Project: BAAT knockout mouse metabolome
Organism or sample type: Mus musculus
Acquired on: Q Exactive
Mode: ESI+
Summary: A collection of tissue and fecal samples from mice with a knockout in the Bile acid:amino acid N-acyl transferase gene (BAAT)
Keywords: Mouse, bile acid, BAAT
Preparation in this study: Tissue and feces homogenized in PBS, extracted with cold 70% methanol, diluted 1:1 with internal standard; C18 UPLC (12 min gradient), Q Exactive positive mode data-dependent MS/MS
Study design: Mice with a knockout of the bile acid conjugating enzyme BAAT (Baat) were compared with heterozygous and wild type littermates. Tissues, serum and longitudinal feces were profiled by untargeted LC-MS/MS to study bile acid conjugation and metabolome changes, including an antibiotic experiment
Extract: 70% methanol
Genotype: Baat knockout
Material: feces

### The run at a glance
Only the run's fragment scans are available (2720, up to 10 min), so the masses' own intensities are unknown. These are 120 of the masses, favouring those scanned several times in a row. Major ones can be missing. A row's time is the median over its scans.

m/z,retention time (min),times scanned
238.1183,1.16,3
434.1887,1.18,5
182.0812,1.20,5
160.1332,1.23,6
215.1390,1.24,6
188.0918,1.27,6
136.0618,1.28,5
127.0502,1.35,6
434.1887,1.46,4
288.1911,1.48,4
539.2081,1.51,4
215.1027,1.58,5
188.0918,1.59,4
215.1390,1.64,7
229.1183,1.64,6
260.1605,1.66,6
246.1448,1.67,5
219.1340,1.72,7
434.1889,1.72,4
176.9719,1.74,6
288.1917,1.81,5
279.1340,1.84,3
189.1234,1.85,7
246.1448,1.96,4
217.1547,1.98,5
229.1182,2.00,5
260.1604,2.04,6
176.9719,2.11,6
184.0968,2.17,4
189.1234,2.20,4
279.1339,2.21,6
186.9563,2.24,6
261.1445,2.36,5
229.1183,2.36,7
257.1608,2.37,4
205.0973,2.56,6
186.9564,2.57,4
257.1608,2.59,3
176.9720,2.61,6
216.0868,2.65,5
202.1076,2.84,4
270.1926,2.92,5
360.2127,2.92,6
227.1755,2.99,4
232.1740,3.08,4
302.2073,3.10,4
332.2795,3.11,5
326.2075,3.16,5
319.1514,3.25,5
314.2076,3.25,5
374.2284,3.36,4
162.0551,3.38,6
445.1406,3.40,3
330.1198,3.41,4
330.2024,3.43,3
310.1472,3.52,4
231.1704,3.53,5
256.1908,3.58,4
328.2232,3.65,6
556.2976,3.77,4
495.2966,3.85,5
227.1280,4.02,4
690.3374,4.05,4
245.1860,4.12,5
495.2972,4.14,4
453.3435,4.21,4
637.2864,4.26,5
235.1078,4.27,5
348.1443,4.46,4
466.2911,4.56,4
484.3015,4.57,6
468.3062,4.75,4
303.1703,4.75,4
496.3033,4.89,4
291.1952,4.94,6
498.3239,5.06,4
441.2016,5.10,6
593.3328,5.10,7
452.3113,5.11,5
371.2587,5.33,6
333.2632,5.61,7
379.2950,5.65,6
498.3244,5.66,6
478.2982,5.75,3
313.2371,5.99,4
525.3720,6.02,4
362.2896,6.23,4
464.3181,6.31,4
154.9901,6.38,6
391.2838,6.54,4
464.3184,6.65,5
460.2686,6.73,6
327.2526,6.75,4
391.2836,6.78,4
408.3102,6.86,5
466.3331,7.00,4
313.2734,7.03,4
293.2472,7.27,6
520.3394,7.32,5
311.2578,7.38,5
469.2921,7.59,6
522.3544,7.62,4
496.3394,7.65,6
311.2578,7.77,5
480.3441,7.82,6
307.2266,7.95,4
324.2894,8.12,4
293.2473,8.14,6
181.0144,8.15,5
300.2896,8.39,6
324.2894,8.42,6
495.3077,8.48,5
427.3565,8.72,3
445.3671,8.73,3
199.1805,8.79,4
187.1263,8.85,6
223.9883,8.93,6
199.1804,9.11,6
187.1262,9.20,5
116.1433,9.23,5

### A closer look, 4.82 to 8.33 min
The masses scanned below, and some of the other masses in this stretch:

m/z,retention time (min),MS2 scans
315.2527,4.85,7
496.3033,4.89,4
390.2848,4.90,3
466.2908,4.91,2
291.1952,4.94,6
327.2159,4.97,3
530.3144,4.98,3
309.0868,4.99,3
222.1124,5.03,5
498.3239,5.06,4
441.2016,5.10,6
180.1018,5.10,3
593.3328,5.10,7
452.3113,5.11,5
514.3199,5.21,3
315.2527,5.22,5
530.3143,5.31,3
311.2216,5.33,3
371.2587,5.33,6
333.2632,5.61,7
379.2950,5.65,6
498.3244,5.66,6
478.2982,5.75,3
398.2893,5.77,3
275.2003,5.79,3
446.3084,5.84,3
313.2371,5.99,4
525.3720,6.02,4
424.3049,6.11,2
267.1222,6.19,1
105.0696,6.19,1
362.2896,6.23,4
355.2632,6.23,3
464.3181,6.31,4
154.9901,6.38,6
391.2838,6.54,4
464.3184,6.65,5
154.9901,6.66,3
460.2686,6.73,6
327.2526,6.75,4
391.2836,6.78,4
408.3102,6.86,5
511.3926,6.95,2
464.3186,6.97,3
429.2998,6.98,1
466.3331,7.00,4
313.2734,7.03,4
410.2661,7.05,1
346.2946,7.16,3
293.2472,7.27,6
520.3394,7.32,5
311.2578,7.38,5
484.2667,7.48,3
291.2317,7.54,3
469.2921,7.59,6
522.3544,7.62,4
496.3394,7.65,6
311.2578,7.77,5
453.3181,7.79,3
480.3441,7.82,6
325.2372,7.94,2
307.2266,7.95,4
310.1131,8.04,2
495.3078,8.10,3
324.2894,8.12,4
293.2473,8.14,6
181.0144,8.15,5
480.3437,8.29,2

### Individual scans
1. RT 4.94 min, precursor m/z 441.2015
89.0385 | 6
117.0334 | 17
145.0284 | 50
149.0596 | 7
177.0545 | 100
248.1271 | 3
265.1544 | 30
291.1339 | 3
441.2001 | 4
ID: Tentative: Diferuloyl putrescine (C24H28N2O6, [M+H]+), COc1cc(C=CC(=O)NCCCCNC(=O)C=Cc2ccc(O)c(OC)c2)ccc1O, or a close isomer. (Phenols)

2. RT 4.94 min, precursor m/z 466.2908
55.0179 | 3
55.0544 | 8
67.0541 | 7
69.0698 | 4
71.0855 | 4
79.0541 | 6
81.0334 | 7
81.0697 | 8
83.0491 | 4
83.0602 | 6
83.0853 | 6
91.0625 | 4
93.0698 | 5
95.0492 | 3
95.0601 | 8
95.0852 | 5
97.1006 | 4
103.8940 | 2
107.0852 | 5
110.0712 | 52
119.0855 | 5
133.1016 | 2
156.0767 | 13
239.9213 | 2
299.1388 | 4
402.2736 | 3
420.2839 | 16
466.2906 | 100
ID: Likely formula C24H39N3O6 ([M+H]+, ion C24H40N3O6+).

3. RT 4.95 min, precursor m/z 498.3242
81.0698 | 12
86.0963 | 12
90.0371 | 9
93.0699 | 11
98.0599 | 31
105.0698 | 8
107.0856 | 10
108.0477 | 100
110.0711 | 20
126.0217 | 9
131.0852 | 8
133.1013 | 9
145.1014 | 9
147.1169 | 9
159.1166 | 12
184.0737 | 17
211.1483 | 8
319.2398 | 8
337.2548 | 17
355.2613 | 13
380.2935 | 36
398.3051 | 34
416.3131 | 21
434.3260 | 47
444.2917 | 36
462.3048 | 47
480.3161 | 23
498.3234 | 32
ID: Likely formula C27H47NO5S ([M+H]+, ion C27H48NO5S+). Likely class: Steroids and steroid derivatives.
Structure candidates for C27H47NO5S [M+H]+, most likely first:
- CC(CCC(=O)NCCS(C)=O)C1CCC2C3C(O)CC4CC(O)CCC4(C)C3CC(O)C12C, p=0.19
- CC(CCC(=O)NCCS(C)=O)C1CCC2C3C(O)C(O)C4CC(O)CCC4(C)C3CCC12C (in silico), p=0.11
- none of these, p=0.70

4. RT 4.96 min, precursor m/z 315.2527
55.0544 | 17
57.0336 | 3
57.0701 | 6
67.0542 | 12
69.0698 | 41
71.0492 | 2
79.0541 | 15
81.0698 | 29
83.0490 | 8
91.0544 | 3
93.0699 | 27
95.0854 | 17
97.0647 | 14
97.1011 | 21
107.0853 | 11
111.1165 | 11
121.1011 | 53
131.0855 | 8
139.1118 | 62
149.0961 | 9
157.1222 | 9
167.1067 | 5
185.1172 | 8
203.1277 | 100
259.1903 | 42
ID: Putatively Dibutyl sebacate (C18H34O4, [M+H]+): CCCCOC(=O)CCCCCCCCC(=O)OCCCC. Belongs to Lipids and lipid-like molecules > Fatty Acyls.

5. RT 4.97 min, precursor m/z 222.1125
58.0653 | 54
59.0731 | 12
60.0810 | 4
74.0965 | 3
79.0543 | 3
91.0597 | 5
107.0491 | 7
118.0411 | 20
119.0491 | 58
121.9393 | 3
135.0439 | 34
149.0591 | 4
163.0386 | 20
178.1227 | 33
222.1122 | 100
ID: Ion formula C12H16NO3+; adduct and structure open.

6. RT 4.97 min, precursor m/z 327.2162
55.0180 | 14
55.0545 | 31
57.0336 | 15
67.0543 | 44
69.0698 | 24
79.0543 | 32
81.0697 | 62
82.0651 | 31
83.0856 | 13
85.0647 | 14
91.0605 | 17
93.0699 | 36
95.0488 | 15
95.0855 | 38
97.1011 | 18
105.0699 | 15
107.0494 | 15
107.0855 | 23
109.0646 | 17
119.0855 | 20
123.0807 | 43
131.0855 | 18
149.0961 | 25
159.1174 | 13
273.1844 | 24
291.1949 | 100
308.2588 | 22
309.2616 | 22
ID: Ion formula C18H31O5+; adduct and structure open.

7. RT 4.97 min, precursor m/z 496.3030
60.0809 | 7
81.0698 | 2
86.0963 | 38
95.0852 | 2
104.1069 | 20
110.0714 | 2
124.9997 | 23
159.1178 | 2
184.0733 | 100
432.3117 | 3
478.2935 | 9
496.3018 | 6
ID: [M+H]+ of PC 15:0, C23H46NO8P.

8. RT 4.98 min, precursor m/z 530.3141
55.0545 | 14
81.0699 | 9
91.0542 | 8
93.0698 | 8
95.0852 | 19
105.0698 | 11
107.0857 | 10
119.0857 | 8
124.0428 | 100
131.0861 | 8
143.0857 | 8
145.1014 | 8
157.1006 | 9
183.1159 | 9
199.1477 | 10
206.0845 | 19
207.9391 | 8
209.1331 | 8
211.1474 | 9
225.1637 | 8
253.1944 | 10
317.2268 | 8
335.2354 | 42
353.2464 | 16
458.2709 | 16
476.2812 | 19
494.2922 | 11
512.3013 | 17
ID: Likely formula C27H47NO7S ([M+H]+, ion C27H48NO7S+). Likely class: Steroids and steroid derivatives.

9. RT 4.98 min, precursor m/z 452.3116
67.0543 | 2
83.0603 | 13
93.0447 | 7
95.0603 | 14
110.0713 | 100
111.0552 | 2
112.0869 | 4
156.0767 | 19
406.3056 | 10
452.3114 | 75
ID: Likely formula C24H41N3O5 ([M+H]+, ion C24H42N3O5+). Likely class: Carboxylic acids and derivatives.
Structure candidates for C24H41N3O5 [M+H]+, most likely first:
- O=C(O)CCCCCCCCCCCCCCCCC(=O)NC(Cc1cnc[nH]1)C(=O)O (in silico), p=0.09
- O=C(CCCCCCCC1OC1CCCCCCCCO)NC(Cc1cnc[nH]1)C(=O)O (in silico), p=0.05
- none of these, p=0.86

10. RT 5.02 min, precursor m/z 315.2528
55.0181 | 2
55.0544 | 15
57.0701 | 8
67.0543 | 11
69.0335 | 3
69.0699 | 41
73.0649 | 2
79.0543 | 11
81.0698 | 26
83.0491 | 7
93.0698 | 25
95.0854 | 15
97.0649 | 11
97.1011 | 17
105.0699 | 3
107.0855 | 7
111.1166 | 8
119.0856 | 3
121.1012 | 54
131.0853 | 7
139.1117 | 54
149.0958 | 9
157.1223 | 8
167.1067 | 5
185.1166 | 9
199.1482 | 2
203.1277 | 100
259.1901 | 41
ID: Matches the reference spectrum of Dibutyl sebacate. Formula C18H34O4, ion [M+H]+, structure CCCCOC(=O)CCCCCCCCC(=O)OCCCC. Compound class: Fatty Acyls.

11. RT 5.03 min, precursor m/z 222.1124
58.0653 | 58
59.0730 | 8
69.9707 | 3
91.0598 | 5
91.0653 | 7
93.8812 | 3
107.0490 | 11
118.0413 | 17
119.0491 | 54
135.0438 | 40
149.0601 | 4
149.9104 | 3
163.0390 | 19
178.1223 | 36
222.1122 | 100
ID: Ion formula C12H16NO3+; adduct and structure open.

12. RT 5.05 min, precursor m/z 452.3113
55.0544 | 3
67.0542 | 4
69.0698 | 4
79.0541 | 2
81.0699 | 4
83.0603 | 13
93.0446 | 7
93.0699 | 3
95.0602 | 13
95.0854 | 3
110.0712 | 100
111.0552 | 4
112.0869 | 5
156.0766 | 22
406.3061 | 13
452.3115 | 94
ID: Likely formula C24H41N3O5 ([M+H]+, ion C24H42N3O5+). Likely class: Carboxylic acids and derivatives.
Structure candidates for C24H41N3O5 [M+H]+, most likely first:
- O=C(O)CCCCCCCCCCCCCCCCC(=O)NC(Cc1cnc[nH]1)C(=O)O (in silico), p=0.09
- O=C(CCCCCCCC1OC1CCCCCCCCO)NC(Cc1cnc[nH]1)C(=O)O (in silico), p=0.05
- none of these, p=0.86

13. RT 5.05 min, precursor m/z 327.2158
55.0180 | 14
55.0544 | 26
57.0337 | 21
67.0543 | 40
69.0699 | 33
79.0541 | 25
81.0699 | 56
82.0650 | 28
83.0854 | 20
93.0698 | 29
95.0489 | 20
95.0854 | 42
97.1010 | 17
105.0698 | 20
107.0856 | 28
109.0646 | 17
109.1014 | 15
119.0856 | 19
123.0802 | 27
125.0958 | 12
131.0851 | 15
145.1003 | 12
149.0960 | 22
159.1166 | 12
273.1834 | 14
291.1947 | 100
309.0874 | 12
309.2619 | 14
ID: Ion formula C18H31O5+; adduct and structure open.

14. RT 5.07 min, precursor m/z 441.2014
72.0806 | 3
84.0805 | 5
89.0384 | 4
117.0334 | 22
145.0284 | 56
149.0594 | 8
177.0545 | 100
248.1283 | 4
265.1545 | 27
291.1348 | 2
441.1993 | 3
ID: C24H28N2O6, [M+H]+: Diferuloyl putrescine or an isomer (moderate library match). COc1cc(C=CC(=O)NCCCCNC(=O)C=Cc2ccc(O)c(OC)c2)ccc1O. Compound class: Benzenoids / Phenols.

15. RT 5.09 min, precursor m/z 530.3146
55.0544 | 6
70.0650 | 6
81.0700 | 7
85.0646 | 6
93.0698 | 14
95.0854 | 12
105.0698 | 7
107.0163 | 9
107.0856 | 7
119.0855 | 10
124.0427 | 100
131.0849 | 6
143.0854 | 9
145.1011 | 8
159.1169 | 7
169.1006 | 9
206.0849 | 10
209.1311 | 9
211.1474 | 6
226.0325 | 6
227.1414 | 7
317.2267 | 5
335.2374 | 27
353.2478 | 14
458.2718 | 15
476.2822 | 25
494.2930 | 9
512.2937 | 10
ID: Likely formula C27H47NO7S ([M+H]+, ion C27H48NO7S+). Likely class: Steroids and steroid derivatives.

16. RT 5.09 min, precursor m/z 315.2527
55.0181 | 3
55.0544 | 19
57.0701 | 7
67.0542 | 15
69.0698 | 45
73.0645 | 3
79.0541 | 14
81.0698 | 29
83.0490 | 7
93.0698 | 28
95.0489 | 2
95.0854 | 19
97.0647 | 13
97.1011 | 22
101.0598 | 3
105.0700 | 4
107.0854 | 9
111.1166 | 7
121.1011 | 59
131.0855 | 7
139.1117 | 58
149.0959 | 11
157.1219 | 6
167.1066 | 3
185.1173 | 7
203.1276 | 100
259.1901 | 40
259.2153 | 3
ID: [M+H]+, C18H34O4, CCCCOC(=O)CCCCCCCCC(=O)OCCCC, Dibutyl sebacate [level 2]. Class: Fatty Acyls.

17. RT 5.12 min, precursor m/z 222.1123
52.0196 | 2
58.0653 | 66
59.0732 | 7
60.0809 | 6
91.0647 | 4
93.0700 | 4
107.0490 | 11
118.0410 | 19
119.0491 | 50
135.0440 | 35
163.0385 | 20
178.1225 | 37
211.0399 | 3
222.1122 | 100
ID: Ion formula C12H16NO3+; adduct and structure open.

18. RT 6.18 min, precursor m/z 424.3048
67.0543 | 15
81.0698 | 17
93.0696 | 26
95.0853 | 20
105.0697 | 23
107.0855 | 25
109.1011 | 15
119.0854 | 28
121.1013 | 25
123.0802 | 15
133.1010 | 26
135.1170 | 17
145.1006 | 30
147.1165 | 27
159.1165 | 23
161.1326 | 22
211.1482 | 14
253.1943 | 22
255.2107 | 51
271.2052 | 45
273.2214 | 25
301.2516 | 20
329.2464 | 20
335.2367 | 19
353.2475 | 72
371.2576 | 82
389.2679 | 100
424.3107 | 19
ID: Best ion formula, uncertain: C24H42NO5+. Likely class: Steroids and steroid derivatives.

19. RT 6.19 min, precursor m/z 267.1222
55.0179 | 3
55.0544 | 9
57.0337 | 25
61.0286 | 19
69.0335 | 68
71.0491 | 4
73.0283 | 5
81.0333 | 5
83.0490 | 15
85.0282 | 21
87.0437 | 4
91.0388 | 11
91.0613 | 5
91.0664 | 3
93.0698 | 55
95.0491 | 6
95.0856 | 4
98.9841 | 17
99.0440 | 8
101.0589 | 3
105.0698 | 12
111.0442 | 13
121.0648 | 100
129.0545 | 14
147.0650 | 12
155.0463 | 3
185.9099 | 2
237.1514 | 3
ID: Ion formula C14H19O5+; adduct and structure open.
Structure candidates for C14H20O6 [M+H-H2O]+, most likely first:
- Cc1ccc(C2OC(CO)C(O)C(C(O)CO)O2)cc1, p=0.06
- Cc1ccc(C2OCC(O)C(C(O)C(O)CO)O2)cc1, p=0.06
- none of these, p=0.88

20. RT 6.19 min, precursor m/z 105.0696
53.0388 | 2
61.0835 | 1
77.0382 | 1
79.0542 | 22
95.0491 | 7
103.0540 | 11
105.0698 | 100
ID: Ion formula C8H9+; adduct and structure open.

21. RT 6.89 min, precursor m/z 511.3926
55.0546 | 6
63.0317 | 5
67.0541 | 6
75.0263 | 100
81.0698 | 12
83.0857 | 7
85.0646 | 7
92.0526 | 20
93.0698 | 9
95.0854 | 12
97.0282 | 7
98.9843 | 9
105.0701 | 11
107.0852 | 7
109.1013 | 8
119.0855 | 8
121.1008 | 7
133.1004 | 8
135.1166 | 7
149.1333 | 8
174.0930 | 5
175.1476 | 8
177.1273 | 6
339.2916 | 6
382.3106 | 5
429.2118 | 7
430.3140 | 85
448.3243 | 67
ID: Best ion formula, uncertain: C29H55N2O3S+. Likely class: Steroids and steroid derivatives.

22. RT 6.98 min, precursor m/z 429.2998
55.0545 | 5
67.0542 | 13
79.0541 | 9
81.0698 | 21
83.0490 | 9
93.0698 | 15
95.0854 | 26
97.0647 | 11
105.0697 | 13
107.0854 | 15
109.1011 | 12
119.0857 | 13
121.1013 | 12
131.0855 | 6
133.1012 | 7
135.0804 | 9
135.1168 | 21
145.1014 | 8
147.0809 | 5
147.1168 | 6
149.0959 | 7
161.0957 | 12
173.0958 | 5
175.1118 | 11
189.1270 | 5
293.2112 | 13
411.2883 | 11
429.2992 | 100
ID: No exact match. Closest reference: Enoxolone, CC1(C(=O)O)CCC2(C)CCC3(C)C(=C2C1)CC(=O)C1C2(C)CCC(O)C(C)(C)C2CCC13C ([M+H]+ 471.3469), shifted by -42.0470 (-C3H6). (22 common, 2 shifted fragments) Formula C27H40O4, [M+H]+. The formula is firmer than the structure.

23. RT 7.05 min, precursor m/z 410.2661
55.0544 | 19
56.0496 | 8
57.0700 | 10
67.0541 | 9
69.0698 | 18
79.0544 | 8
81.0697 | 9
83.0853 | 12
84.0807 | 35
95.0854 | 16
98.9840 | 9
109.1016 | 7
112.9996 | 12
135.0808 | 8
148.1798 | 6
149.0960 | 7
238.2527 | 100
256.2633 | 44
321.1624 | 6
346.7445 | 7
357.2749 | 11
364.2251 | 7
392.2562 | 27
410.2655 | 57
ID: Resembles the [M+H]+ spectrum of LPE O-18:2 (m/z 464.3136); the precursor differs by -C4H6. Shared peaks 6, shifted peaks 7. Likely C19H40NO6P, observed as [M+H]+. Treat the relationship as a lead only.

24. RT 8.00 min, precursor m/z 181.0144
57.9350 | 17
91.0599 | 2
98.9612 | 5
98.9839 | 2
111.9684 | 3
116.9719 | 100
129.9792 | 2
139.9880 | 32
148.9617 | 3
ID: Likely inorganic or metal-containing ion.

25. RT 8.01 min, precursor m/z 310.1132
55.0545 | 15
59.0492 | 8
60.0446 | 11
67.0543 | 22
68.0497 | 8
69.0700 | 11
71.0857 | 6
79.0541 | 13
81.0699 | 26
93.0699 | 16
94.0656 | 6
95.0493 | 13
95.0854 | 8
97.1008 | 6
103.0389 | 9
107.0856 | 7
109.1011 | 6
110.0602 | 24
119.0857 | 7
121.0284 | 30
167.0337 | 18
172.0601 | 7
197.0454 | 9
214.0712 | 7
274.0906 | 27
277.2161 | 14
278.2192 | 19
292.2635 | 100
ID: Ion formula C11H20NO9+; adduct and structure open. Likely class: Organooxygen compounds.

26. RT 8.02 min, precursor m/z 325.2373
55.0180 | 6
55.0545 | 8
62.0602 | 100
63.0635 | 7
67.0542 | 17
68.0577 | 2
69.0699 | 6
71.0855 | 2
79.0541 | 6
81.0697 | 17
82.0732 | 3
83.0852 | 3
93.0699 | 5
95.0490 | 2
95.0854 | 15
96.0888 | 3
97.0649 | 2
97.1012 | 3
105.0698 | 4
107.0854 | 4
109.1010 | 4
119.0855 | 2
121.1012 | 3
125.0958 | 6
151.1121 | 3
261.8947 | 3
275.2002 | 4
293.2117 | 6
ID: Ion formula C19H33O4+; adduct and structure open. A better scan would help confirm this. Much of the strong signal is not assigned to this ion.

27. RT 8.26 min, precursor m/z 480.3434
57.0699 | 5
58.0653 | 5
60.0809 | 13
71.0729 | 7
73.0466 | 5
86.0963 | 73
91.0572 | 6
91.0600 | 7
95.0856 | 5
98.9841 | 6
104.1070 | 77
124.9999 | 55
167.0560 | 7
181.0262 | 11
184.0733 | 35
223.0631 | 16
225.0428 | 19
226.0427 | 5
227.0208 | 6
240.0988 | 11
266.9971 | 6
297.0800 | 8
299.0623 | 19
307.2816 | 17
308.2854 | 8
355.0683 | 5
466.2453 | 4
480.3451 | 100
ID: Likely formula C24H50NO6P ([M+H]+, ion C24H51NO6P+). Likely class: Glycerophospholipids.

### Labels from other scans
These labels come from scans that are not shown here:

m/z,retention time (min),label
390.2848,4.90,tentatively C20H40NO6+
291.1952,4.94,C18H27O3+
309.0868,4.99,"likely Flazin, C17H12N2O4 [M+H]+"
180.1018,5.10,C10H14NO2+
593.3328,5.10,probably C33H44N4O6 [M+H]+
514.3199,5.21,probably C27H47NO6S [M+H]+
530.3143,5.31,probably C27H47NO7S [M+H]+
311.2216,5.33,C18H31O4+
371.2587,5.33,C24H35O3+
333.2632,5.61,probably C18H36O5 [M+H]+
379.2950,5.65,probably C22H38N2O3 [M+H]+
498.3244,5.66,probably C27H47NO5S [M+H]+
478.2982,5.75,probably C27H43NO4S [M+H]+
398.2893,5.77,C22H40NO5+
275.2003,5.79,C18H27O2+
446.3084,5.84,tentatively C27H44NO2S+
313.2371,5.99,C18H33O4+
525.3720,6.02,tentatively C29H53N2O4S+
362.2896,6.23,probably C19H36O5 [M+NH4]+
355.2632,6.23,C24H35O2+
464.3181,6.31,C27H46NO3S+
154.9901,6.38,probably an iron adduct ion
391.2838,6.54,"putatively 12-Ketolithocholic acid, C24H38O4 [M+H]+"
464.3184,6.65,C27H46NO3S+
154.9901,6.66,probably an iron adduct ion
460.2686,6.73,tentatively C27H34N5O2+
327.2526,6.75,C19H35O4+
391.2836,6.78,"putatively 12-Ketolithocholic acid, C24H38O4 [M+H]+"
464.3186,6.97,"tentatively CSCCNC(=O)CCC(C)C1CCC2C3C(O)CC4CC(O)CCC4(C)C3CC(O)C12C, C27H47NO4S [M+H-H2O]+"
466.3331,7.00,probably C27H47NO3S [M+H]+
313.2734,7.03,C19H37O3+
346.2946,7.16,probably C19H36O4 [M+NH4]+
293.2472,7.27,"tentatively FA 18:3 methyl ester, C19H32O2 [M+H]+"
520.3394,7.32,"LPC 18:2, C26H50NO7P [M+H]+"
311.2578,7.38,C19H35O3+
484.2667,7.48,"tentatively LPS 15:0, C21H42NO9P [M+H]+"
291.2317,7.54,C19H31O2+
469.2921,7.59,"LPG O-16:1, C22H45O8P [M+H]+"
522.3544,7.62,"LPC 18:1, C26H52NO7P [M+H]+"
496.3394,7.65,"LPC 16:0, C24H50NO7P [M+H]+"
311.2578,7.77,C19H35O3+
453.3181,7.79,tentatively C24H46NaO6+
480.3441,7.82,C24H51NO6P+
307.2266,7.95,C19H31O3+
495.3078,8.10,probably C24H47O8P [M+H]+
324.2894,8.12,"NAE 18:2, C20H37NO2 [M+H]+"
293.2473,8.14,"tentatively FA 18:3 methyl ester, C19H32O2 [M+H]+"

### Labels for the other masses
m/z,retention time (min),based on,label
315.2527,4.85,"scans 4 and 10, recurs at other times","putatively Dibutyl sebacate, C18H34O4 [M+H]+, usually a lab contaminant (perhaps background, or a peak's tail)"
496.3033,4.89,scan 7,"PC 15:0, C23H46NO8P [M+H]+"
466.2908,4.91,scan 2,probably C24H39N3O6 [M+H]+
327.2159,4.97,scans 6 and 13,C18H31O5+
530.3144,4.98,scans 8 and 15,probably C27H47NO7S [M+H]+
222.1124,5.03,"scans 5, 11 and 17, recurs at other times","C12H16NO3+ (perhaps background, or a peak's tail)"
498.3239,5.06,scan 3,probably C27H47NO5S [M+H]+
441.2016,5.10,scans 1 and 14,"tentatively Diferuloyl putrescine or an isomer, C24H28N2O6 [M+H]+"
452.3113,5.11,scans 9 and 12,probably C24H41N3O5 [M+H]+
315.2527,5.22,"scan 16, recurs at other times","putatively Dibutyl sebacate, C18H34O4 [M+H]+, usually a lab contaminant (perhaps background, or a peak's tail)"
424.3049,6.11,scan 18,tentatively C24H42NO5+
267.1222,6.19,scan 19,C14H19O5+
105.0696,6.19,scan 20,C8H9+
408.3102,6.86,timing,probably [M+NH4]+ of the molecule that gives 391.2836 (putatively 12-Ketolithocholic acid)
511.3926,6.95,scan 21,tentatively C29H55N2O3S+
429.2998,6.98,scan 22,probably C27H40O4 [M+H]+
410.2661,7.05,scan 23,probably C19H40NO6P [M+H]+
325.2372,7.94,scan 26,probably C19H33O4+ (the spectrum may be mixed)
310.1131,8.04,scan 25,C11H20NO9+
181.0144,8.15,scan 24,probably an inorganic or metal-containing ion
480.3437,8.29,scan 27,probably C24H50NO6P [M+H]+

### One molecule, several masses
- At 6.78 min, 2 masses probably come from one molecule, putatively 12-Ketolithocholic acid (C24H38O4): 391.2836 [M+H]+ and 408.3102 [M+NH4]+.